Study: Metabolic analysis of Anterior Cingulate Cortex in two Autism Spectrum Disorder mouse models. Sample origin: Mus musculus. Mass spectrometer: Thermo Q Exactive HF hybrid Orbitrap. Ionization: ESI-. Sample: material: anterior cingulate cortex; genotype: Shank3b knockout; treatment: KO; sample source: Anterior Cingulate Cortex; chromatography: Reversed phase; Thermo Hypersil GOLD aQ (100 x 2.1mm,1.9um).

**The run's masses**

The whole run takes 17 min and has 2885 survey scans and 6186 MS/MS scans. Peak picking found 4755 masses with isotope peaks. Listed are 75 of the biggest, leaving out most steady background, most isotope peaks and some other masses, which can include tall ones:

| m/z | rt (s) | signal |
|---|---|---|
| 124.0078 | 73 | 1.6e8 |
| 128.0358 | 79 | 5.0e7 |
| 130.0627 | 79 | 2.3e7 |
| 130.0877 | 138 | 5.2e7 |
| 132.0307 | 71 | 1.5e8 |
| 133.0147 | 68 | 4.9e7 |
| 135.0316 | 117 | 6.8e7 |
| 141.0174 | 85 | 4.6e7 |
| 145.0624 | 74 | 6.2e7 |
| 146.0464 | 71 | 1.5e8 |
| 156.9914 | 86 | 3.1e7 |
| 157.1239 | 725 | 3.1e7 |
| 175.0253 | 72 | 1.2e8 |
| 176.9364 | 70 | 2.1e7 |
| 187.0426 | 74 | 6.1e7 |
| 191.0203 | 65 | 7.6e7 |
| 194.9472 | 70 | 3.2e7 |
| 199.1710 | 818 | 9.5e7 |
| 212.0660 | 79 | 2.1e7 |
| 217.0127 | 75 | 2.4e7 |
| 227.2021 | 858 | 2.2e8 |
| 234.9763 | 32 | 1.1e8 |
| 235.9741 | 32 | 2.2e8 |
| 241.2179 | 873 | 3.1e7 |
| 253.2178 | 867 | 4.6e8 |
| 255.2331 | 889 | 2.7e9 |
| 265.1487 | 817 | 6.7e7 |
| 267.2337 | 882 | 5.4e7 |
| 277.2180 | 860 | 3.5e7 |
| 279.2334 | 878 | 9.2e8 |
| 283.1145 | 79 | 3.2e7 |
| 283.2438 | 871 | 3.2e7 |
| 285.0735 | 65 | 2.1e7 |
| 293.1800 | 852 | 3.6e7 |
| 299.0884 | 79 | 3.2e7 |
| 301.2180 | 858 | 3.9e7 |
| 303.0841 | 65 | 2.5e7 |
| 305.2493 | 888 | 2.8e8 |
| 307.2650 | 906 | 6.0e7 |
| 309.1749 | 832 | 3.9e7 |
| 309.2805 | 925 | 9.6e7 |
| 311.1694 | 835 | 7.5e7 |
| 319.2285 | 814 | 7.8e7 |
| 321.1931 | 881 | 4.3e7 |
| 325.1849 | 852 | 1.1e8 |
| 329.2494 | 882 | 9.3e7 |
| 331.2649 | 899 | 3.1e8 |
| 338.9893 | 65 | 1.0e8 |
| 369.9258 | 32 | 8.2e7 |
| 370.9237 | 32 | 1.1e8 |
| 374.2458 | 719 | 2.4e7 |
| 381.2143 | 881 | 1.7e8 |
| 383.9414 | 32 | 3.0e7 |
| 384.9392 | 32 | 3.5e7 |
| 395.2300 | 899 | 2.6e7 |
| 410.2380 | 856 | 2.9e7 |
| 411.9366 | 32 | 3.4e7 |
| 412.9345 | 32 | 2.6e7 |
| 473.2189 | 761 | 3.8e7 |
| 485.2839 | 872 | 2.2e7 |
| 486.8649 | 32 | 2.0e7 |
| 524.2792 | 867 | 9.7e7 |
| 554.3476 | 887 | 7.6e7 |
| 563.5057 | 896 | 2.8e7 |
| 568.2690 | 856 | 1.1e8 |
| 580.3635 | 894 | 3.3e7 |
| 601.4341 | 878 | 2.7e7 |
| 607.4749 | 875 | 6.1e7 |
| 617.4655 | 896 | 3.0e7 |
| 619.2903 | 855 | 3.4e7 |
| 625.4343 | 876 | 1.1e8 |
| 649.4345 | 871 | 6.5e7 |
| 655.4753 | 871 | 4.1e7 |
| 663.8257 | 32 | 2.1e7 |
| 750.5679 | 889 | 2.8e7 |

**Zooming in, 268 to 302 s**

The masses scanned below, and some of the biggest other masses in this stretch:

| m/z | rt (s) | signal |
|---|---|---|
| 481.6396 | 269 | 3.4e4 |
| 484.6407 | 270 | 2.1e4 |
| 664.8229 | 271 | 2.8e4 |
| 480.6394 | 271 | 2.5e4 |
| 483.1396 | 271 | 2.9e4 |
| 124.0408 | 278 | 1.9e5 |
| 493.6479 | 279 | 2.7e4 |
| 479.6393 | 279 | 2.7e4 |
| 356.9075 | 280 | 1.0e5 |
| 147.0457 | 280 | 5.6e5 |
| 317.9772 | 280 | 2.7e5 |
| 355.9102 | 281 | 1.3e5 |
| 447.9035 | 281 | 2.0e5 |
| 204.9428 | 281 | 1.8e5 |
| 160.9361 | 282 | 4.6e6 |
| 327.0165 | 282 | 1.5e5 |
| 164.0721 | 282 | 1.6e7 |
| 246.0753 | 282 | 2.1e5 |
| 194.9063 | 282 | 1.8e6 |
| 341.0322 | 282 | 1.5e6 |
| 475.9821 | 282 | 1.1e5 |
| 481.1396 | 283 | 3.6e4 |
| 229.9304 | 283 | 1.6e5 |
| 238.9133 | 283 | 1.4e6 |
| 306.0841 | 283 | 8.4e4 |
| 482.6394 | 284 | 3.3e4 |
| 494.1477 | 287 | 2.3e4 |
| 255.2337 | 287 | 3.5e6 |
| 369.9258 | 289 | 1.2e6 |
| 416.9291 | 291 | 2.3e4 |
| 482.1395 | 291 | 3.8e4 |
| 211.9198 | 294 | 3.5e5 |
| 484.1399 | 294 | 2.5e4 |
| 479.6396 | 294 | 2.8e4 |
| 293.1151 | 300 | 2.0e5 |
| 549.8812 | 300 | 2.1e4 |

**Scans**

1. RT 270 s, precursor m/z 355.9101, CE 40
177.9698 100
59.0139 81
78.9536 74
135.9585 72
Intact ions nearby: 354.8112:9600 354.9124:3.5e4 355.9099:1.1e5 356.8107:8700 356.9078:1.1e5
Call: Reads as inorganic or metal-containing ion. Estimated probability 0.65.

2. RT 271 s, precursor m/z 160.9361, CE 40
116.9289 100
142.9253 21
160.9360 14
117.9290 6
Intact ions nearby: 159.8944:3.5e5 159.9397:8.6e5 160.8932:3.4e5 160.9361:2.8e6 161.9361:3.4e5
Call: Reads as inorganic or metal-containing ion. Estimated probability 0.80.

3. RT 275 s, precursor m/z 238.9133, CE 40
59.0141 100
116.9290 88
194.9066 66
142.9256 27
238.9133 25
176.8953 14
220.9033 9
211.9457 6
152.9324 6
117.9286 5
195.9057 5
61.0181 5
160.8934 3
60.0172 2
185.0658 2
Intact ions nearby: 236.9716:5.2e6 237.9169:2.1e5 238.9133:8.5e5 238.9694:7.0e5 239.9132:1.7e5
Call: Reads as inorganic or metal-containing ion. Estimated probability 0.80.

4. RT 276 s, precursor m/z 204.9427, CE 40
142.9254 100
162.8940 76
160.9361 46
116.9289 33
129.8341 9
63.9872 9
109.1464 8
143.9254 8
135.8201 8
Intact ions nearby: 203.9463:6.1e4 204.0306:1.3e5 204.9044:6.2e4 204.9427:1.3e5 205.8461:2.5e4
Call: Reads as inorganic or metal-containing ion. Estimated probability 0.80.

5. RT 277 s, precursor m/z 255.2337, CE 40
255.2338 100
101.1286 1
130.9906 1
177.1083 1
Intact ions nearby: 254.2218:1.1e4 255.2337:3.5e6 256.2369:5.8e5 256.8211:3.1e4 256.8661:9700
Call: Ion formula C16H31O2-; adduct and structure open.

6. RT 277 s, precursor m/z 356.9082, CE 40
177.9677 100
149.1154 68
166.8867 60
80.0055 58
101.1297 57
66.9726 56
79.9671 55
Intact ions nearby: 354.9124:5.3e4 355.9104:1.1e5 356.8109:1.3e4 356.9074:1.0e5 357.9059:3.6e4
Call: Reads as inorganic or metal-containing ion. This scan alone may not settle the call. Estimated probability 0.78.

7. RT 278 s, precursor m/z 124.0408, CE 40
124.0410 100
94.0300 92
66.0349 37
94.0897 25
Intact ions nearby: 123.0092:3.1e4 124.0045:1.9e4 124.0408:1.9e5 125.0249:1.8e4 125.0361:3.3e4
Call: C6H6NO2-; most likely C6H7NO2 as [M-H]-. No structure assigned. Estimated probability 0.88.
Chance of each structure for C6H7NO2 [M-H]-:
5-(hydroxymethyl)-1H-pyrrole-2-carbaldehyde, O=Cc1ccc(CO)[nH]1, p=10%
2-hydroxy-1-(1H-pyrrol-2-yl)ethanone, O=C(CO)c1ccc[nH]1 (in silico), p=6%
6-(hydroxymethyl)pyridin-3-ol, OCc1ccc(O)cn1, p=4%
not listed, p=80%
Peaks:
124.0410 precursor
94.0300 C5H4NO- (CH2O lost)
66.0349 C4H4N- (C2H2O2 lost)

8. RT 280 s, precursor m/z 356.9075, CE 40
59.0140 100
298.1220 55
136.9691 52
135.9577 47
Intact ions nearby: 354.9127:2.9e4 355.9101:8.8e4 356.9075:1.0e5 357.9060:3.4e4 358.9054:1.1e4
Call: Reads as inorganic or metal-containing ion. This scan alone may not settle the call. Estimated probability 0.78.

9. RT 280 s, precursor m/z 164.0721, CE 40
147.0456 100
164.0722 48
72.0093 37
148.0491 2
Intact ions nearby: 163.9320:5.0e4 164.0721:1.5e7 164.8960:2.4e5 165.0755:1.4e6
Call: Ion formula C9H10NO2-; adduct and structure open. Estimated probability 1.00. Class: Carboxylic acids and derivatives.
Peaks:
164.0722 precursor
147.0456 C9H7O2- (NH3 lost)
72.0093 C2H2NO2- (C7H8 lost)

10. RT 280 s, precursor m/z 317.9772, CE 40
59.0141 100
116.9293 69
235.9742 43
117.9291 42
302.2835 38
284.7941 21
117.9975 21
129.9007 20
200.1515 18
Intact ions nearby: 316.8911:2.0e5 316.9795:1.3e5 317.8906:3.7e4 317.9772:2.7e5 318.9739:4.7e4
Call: Reads as inorganic or metal-containing ion. Estimated probability 0.80.

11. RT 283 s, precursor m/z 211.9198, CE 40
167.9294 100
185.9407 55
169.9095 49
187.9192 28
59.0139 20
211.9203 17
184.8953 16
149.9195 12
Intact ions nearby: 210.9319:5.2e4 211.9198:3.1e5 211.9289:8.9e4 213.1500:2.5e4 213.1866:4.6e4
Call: Reads as inorganic or metal-containing ion. Estimated probability 0.80.

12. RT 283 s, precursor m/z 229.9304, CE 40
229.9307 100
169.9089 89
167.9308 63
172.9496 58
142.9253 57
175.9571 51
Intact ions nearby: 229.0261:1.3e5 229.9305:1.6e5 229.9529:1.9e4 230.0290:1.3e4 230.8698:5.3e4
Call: Reads as inorganic or metal-containing ion. Estimated probability 0.65.

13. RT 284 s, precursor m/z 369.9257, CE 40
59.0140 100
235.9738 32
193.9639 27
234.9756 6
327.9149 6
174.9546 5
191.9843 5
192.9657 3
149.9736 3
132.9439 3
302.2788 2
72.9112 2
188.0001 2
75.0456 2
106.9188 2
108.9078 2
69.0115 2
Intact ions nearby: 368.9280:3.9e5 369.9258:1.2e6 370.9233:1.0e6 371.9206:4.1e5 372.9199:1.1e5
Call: Reads as inorganic or metal-containing ion. Estimated probability 0.80.

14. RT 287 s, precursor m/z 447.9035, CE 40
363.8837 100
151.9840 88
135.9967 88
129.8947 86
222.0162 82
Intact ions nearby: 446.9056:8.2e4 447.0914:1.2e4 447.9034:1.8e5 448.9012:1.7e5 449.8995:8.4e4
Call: Reads as inorganic or metal-containing ion. Estimated probability 0.65.

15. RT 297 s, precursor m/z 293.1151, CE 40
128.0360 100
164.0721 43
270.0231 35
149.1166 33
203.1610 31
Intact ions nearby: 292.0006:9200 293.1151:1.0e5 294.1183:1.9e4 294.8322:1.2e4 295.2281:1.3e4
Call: Likely Glutamylphenylalanine, NC(CCC(=O)NC(Cc1ccccc1)C(=O)O)C(=O)O or a close isomer (C14H18N2O5, [M-H]-). Estimated probability 0.81. Class: Carboxylic acids and derivatives.
Chance of each structure for C14H18N2O5 [M-H]-:
Glutamylphenylalanine, NC(CCC(=O)NC(Cc1ccccc1)C(=O)O)C(=O)O, p=48%
not listed, p=52%
Peaks:
164.0721 C9H10NO2-
128.0360 C5H6NO3-

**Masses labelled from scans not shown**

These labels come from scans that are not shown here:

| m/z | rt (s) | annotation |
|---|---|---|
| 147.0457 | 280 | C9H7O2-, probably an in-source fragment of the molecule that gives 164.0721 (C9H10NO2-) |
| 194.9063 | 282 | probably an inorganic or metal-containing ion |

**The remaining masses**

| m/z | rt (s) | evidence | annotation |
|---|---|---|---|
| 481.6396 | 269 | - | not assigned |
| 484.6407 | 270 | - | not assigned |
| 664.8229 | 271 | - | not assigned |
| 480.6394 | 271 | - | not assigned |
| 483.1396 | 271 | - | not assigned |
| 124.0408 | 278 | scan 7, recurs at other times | probably C6H7NO2 [M-H]- (perhaps background, or a peak's tail) |
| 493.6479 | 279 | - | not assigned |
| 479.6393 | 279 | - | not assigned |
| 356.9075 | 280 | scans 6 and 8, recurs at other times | probably an inorganic or metal-containing ion (perhaps background, or a peak's tail) |
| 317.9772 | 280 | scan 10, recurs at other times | probably an inorganic or metal-containing ion (perhaps background, or a peak's tail) |
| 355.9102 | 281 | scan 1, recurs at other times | probably an inorganic or metal-containing ion (perhaps background, or a peak's tail) |
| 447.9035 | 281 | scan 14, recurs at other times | probably an inorganic or metal-containing ion (perhaps background, or a peak's tail) |
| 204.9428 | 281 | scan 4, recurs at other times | probably an inorganic or metal-containing ion (perhaps background, or a peak's tail) |
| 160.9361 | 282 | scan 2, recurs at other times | probably an inorganic or metal-containing ion (perhaps background, or a peak's tail) |
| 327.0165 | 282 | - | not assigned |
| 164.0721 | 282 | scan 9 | C9H10NO2- |
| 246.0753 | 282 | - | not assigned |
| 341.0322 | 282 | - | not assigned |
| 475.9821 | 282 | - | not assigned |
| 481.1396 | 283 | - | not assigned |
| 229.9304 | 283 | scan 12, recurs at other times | probably an inorganic or metal-containing ion (perhaps background, or a peak's tail) |
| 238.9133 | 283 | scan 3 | probably an inorganic or metal-containing ion |
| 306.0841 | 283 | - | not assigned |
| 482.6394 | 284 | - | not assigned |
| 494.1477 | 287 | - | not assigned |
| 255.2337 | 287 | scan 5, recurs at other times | probably C16H31O2- (perhaps background, or a peak's tail) |
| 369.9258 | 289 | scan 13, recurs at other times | probably an inorganic or metal-containing ion (perhaps background, or a peak's tail) |
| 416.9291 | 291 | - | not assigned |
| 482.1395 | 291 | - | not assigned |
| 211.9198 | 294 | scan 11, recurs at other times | probably an inorganic or metal-containing ion (perhaps background, or a peak's tail) |
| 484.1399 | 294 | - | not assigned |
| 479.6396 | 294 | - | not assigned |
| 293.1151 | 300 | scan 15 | likely Glutamylphenylalanine or an isomer, C14H18N2O5 [M-H]- |
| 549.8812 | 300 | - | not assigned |